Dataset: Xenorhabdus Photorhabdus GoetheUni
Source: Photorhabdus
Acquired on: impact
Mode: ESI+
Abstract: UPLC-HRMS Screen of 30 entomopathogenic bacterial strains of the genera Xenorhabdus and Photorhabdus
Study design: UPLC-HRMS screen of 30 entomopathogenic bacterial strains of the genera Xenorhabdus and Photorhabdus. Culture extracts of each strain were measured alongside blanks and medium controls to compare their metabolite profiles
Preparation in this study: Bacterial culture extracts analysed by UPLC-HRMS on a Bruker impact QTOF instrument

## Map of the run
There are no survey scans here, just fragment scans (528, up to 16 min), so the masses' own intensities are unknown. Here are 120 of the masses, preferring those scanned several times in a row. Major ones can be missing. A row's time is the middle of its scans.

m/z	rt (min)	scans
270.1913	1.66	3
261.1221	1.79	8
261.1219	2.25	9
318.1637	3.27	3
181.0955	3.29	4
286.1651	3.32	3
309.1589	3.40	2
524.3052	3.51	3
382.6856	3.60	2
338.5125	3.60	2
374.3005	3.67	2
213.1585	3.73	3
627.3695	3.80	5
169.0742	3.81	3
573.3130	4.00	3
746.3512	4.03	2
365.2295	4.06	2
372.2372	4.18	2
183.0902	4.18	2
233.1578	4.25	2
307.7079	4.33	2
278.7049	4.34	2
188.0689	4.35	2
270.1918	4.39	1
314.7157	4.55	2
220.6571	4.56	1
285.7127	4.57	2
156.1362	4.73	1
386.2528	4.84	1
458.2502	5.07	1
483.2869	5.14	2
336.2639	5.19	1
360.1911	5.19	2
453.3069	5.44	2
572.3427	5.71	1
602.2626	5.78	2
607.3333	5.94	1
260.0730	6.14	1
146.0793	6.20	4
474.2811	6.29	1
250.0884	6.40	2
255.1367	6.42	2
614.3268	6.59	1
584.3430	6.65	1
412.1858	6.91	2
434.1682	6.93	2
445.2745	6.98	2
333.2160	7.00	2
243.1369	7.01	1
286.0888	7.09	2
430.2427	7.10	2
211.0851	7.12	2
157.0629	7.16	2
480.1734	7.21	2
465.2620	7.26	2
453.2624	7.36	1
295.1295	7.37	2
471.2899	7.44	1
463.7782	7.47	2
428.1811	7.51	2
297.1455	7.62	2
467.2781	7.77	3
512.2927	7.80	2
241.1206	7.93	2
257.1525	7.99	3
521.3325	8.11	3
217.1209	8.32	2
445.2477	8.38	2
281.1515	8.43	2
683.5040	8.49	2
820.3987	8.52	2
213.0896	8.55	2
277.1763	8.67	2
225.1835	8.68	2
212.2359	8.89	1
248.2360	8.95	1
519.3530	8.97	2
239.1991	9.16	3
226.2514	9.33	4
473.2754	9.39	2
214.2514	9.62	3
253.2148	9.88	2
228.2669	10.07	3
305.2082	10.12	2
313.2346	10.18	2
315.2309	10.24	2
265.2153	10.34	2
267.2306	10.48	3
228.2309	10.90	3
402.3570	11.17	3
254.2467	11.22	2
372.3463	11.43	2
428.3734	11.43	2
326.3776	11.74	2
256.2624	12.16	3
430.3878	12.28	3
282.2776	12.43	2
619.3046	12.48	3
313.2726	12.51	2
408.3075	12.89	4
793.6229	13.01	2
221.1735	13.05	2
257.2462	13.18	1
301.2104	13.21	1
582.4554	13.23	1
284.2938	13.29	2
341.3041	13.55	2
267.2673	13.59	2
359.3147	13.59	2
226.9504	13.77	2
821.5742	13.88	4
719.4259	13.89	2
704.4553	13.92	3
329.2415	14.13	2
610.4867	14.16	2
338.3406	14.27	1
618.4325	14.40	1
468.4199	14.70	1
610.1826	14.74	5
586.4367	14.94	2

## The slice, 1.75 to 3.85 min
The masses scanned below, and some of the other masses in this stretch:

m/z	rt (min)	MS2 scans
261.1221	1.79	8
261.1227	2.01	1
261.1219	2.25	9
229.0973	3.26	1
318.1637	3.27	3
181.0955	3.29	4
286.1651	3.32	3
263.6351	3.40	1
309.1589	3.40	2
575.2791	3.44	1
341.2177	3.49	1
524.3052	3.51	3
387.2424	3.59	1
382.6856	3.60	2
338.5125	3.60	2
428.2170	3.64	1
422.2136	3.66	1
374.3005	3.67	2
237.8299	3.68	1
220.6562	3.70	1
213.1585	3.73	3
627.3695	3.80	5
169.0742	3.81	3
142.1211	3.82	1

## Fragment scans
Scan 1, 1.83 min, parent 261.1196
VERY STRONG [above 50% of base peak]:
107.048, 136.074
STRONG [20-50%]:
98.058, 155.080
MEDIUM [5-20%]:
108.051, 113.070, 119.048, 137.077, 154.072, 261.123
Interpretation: [M+H]+ of C14H16N2O3; probably cyclo(tyrosyl-prolyl), O=C1NC(Cc2ccc(O)cc2)C(=O)N2CCCC12 or a near isomer. Likely class: Carboxylic acids and derivatives.
Assigned peaks: 98.058 C5H8NO+; 107.048 C7H7O+; 113.070 C5H9N2O+; 119.048 C8H7O+; 136.074 C8H10NO+; 155.080 C7H11N2O2+; 261.123 precursor

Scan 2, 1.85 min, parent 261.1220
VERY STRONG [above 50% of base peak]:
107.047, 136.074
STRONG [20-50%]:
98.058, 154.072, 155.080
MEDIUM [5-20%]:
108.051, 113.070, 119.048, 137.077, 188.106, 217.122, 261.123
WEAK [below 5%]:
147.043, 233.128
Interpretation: Neutral formula C14H16N2O3 ([M+H]+); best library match cyclo(tyrosyl-prolyl), SMILES O=C1C(Cc2ccc(O)cc2)N=C(O)C2CCCN12.
Assigned peaks: 98.058 C5H8NO+; 107.047 C7H7O+ hydroxybenzyl; 113.070 C5H9N2O+; 119.048 C8H7O+; 136.074 C8H10NO+ tyrosine immonium; 147.043 C9H7O2+; 155.080 C7H11N2O2+ (piece *C1N=C(O)C2CCCN2C1=O); 188.106 C12H14NO+ (loss of C2H3NO2); 233.128 C13H17N2O2+ (loss of CO); 261.123 precursor

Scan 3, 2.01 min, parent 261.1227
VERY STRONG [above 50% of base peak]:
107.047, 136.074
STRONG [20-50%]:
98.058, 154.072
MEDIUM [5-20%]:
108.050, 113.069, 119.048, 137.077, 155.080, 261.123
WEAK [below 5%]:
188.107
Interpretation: Level 2: cyclo(tyrosyl-prolyl) | C14H16N2O3 | [M+H]+ | O=C1C(Cc2ccc(O)cc2)N=C(O)C2CCCN12.
Assigned peaks: 98.058 C5H8NO+; 107.047 C7H7O+ hydroxybenzyl; 113.069 C5H9N2O+; 119.048 C8H7O+; 136.074 C8H10NO+ tyrosine immonium; 155.080 C7H11N2O2+ (piece *C1N=C(O)C2CCCN2C1=O); 188.107 C12H14NO+ (loss of C2H3NO2); 261.123 precursor

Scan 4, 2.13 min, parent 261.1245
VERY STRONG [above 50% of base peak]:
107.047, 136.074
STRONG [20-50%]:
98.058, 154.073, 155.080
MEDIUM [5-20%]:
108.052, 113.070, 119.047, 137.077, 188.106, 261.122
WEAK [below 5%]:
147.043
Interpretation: Neutral formula C14H16N2O3 ([M+H]+); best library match cyclo(tyrosyl-prolyl), SMILES O=C1C(Cc2ccc(O)cc2)N=C(O)C2CCCN12. (Organic acids and derivatives > Carboxylic acids and derivatives).
Assigned peaks: 98.058 C5H8NO+; 107.047 C7H7O+ hydroxybenzyl; 113.070 C5H9N2O+; 119.047 C8H7O+; 136.074 C8H10NO+ tyrosine immonium; 147.043 C9H7O2+; 155.080 C7H11N2O2+ (piece *C1N=C(O)C2CCCN2C1=O); 188.106 C12H14NO+ (loss of C2H3NO2); 261.122 precursor

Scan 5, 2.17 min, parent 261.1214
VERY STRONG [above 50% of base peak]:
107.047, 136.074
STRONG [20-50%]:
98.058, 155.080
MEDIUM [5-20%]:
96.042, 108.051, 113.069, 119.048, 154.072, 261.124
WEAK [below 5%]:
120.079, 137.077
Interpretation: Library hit: cyclo(tyrosyl-prolyl); C14H16N2O3; [M+H]+; O=C1C(Cc2ccc(O)cc2)N=C(O)C2CCCN12. A positional isomer or stereoisomer could give the same spectrum. Class: Organic acids and derivatives > Carboxylic acids and derivatives.
Assigned peaks: 96.042 C5H6NO+; 98.058 C5H8NO+; 107.047 C7H7O+ hydroxybenzyl; 113.069 C5H9N2O+; 119.048 C8H7O+; 136.074 C8H10NO+ tyrosine immonium; 155.080 C7H11N2O2+ (piece *C1N=C(O)C2CCCN2C1=O); 261.124 precursor

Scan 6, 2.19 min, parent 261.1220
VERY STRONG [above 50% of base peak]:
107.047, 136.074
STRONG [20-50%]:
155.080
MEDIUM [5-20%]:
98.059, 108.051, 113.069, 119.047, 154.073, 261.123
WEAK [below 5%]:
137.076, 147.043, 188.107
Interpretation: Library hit: cyclo(tyrosyl-prolyl); C14H16N2O3; [M+H]+; O=C1C(Cc2ccc(O)cc2)N=C(O)C2CCCN12.
Assigned peaks: 98.059 C5H8NO+; 107.047 C7H7O+ hydroxybenzyl; 113.069 C5H9N2O+; 119.047 C8H7O+; 136.074 C8H10NO+ tyrosine immonium; 147.043 C9H7O2+; 155.080 C7H11N2O2+ (piece *C1N=C(O)C2CCCN2C1=O); 188.107 C12H14NO+ (loss of C2H3NO2); 261.123 precursor

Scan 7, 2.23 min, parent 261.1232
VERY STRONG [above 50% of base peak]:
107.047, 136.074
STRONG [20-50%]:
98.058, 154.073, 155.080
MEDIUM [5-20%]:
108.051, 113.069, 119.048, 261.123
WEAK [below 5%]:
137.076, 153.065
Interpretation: Putatively cyclo(tyrosyl-prolyl) (C14H16N2O3, [M+H]+): O=C1C(Cc2ccc(O)cc2)N=C(O)C2CCCN12.
Assigned peaks: 98.058 C5H8NO+; 107.047 C7H7O+ hydroxybenzyl; 113.069 C5H9N2O+; 119.048 C8H7O+; 136.074 C8H10NO+ tyrosine immonium; 153.065 C7H9N2O2+ (piece *C1N=C(O)C2CCCN2C1=O); 155.080 C7H11N2O2+ (piece *C1N=C(O)C2CCCN2C1=O); 261.123 precursor

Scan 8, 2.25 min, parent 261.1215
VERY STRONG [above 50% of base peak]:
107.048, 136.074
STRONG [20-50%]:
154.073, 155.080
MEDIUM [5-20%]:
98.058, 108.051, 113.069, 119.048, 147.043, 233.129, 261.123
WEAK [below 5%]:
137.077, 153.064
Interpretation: Neutral formula C14H16N2O3 ([M+H]+); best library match cyclo(tyrosyl-prolyl), SMILES O=C1C(Cc2ccc(O)cc2)N=C(O)C2CCCN12.
Assigned peaks: 98.058 C5H8NO+; 107.048 C7H7O+ hydroxybenzyl; 113.069 C5H9N2O+; 119.048 C8H7O+; 136.074 C8H10NO+ tyrosine immonium; 147.043 C9H7O2+; 153.064 C7H9N2O2+ (piece *C1N=C(O)C2CCCN2C1=O); 155.080 C7H11N2O2+ (piece *C1N=C(O)C2CCCN2C1=O); 261.123 precursor

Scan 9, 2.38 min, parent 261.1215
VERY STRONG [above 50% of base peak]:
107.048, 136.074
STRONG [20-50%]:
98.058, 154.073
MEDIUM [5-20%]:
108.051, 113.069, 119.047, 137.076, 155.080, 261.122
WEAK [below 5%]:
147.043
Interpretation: [M+H]+ of cyclo(tyrosyl-prolyl) (C14H16N2O3); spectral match. O=C1C(Cc2ccc(O)cc2)N=C(O)C2CCCN12.
Assigned peaks: 98.058 C5H8NO+; 107.048 C7H7O+ hydroxybenzyl; 113.069 C5H9N2O+; 119.047 C8H7O+; 136.074 C8H10NO+ tyrosine immonium; 147.043 C9H7O2+; 155.080 C7H11N2O2+ (piece *C1N=C(O)C2CCCN2C1=O); 261.122 precursor

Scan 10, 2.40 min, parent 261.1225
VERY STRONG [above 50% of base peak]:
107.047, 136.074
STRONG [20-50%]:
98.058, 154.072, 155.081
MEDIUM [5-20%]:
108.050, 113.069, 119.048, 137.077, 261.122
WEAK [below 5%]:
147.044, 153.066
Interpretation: Level 2: cyclo(tyrosyl-prolyl) | C14H16N2O3 | [M+H]+ | O=C1C(Cc2ccc(O)cc2)N=C(O)C2CCCN12. Belongs to Organic acids and derivatives / Carboxylic acids and derivatives.
Assigned peaks: 98.058 C5H8NO+; 107.047 C7H7O+ hydroxybenzyl; 113.069 C5H9N2O+; 119.048 C8H7O+; 136.074 C8H10NO+ tyrosine immonium; 147.044 C9H7O2+; 153.066 C7H9N2O2+ (piece *C1N=C(O)C2CCCN2C1=O); 155.081 C7H11N2O2+ (piece *C1N=C(O)C2CCCN2C1=O); 261.122 precursor

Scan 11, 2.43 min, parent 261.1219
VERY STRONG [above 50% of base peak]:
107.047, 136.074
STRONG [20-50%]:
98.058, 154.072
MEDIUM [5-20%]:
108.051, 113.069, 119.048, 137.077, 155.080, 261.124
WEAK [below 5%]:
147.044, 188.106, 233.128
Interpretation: [M+H]+, C14H16N2O3, O=C1C(Cc2ccc(O)cc2)N=C(O)C2CCCN12, cyclo(tyrosyl-prolyl) [level 2].
Assigned peaks: 98.058 C5H8NO+; 107.047 C7H7O+ hydroxybenzyl; 113.069 C5H9N2O+; 119.048 C8H7O+; 136.074 C8H10NO+ tyrosine immonium; 147.044 C9H7O2+; 155.080 C7H11N2O2+ (piece *C1N=C(O)C2CCCN2C1=O); 188.106 C12H14NO+ (loss of C2H3NO2); 233.128 C13H17N2O2+ (loss of CO); 261.124 precursor

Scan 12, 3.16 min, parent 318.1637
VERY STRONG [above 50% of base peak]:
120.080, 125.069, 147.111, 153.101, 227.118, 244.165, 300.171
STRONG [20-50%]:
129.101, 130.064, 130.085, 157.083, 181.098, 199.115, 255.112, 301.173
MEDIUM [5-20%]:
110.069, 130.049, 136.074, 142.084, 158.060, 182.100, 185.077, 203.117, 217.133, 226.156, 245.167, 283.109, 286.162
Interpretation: Tentative composition C13H24N3O6+.
Assigned peaks: 110.069 C5H8N3+; 120.080 C8H10N+; 125.069 C6H9N2O+; 129.101 C6H13N2O+; 130.049 C5H8NO3+; 130.064 C9H8N+; 130.085 C6H12NO2+; 136.074 C8H10NO+; 142.084 C7H12NO2+; 147.111 C6H15N2O2+; 153.101 C8H13N2O+; 158.060 C10H8NO+; 182.100 C6H16NO5+; 203.117 C12H15N2O+; 244.165 C11H22N3O3+ (loss of C2H2O3)

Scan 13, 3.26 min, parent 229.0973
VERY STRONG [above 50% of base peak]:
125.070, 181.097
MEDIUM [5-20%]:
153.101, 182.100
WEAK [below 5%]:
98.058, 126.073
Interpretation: [M+H]+ of C10H16N2O2S; a weak lead is cyclo(methionylpropyl), CSCCC1NC(=O)C2CCCN2C1=O or something close to it.
Assigned peaks: 98.058 C5H8NO+; 125.070 C6H9N2O+; 153.101 C8H13N2O+ (loss of C2H4OS); 181.097 C9H13N2O2+ (loss of CH4S)

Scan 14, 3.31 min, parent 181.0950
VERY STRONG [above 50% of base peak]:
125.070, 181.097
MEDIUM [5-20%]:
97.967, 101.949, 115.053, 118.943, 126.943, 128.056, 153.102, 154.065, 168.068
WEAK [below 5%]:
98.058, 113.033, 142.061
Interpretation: Tentative composition C9H13N2O2+. A better scan would help confirm this.
Assigned peaks: 98.058 C5H8NO+ (loss of C4H5NO); 113.033 C4H5N2O2+ (loss of C5H8); 125.070 C6H9N2O+ (loss of C3H4O); 153.102 C8H13N2O+ (loss of CO); 181.097 precursor

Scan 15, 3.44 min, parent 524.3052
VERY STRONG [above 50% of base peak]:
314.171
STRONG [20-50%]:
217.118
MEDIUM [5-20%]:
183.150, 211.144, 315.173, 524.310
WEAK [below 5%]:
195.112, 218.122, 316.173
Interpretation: Ion C25H42N5O7+, likely [M+H]+ of C25H41N5O7; structure open.
Assigned peaks: 195.112 C10H15N2O2+
Structure candidates for C25H41N5O7 [M+H]+, most likely first: CCC(C)C(NC(=O)C1CCCN1)C(=O)N1CCCC1C(=O)N1CCCC1C(=O)NC(C(=O)O)C(C)O (in silico): 16%; CC(C)CC(NC(=O)C1CCCN1)C(=O)N1CCCC1C(=O)N1CCCC1C(=O)NC(C(=O)O)C(C)O (in silico): 8%; something else: 76%

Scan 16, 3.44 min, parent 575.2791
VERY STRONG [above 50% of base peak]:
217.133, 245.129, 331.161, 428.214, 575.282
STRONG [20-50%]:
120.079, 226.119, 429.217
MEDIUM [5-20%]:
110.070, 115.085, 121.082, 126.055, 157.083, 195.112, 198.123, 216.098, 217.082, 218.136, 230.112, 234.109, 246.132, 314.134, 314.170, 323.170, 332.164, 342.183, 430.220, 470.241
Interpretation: [M+H]+ of C27H38N6O8; probably NC(=O)CCC(NC(=O)C1CCCN1C(=O)C1CCCN1C(=O)C(N)Cc1ccccc1)C(=O)NC(CO)C(=O)O or a near isomer. Likely class: Polypeptides.
Assigned peaks: 110.070 C5H8N3+; 115.085 C5H11N2O+; 120.079 C8H10N+; 126.055 C6H8NO2+; 195.112 C10H15N2O2+; 217.133 C13H17N2O+; 230.112 C9H16N3O4+; 575.282 precursor

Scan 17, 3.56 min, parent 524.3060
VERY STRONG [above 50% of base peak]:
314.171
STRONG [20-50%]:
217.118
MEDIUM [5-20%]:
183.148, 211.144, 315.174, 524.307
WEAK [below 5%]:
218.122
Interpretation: Ion C25H42N5O7+, likely [M+H]+ of C25H41N5O7; structure open. Likely class: Polypeptides.
Assigned peaks: 183.148 C10H19N2O+; 524.307 precursor
Structure candidates for C25H41N5O7 [M+H]+, most likely first: CCC(C)C(NC(=O)C1CCCN1)C(=O)N1CCCC1C(=O)N1CCCC1C(=O)NC(C(=O)O)C(C)O (in silico): 16%; CC(C)CC(NC(=O)C1CCCN1)C(=O)N1CCCC1C(=O)N1CCCC1C(=O)NC(C(=O)O)C(C)O (in silico): 8%; something else: 76%

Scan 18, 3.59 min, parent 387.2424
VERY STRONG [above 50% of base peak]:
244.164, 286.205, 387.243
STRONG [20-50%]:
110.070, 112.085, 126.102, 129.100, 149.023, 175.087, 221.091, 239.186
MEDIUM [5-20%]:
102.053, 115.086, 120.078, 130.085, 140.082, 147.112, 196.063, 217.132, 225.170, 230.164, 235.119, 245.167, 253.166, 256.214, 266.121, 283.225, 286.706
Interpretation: By mass alone: 115.086 C5H11N2O+, 102.053 C4H8NO2+.

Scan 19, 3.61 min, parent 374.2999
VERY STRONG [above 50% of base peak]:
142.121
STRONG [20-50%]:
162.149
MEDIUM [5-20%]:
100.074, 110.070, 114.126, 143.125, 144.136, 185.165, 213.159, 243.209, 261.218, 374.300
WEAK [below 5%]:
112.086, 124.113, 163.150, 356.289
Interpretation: Candidate ion formulas, none certain: C24H40NO2+, score 0.53; C19H40N3O4+, score 0.17. If C24H40NO2+: peaks explained: 356.289 C24H38NO+, 261.218 C18H29O+, 243.209 C18H27+, 162.149 C8H20NO2+, 144.136 C8H18NO+, 142.121 C8H16NO+, 114.126 C7H16N+, 100.074 C5H10NO+.

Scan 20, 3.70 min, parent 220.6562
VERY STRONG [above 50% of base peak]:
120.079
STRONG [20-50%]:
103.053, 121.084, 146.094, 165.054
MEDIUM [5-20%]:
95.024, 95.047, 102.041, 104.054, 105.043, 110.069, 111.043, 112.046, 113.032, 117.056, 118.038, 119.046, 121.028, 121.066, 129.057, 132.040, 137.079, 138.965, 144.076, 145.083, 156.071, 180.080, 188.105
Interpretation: Unassigned.

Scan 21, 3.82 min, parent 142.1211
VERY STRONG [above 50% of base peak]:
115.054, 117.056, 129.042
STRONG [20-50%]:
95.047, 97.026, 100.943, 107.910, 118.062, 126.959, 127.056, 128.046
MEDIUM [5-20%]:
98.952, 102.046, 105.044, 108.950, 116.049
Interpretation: Unassigned.

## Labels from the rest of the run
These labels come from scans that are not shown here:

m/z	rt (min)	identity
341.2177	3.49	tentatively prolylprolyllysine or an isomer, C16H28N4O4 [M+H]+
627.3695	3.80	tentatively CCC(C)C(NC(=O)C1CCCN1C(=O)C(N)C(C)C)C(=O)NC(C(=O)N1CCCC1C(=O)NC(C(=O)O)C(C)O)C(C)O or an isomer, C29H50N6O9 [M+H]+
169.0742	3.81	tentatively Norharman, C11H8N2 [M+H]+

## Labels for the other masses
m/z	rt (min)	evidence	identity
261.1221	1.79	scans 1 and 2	likely cyclo(tyrosyl-prolyl) or an isomer, C14H16N2O3 [M+H]+
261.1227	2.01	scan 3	putatively cyclo(tyrosyl-prolyl), C14H16N2O3 [M+H]+
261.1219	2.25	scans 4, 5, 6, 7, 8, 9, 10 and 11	putatively cyclo(tyrosyl-prolyl), C14H16N2O3 [M+H]+
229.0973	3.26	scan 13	tentatively cyclo(methionylpropyl) or an isomer, C10H16N2O2S [M+H]+
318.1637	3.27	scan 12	tentatively C13H24N3O6+
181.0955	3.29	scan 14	tentatively C9H13N2O2+
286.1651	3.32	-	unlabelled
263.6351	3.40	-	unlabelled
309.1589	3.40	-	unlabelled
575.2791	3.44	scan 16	likely NC(=O)CCC(NC(=O)C1CCCN1C(=O)C1CCCN1C(=O)C(N)Cc1ccccc1)C(=O)NC(CO)C(=O)O or an isomer, C27H38N6O8 [M+H]+
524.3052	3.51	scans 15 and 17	probably C25H41N5O7 [M+H]+
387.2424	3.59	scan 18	unlabelled
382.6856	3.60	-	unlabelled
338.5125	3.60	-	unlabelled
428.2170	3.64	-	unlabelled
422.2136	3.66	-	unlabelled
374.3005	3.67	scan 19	unlabelled
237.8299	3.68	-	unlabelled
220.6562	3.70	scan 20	unlabelled
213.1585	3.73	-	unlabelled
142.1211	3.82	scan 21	unlabelled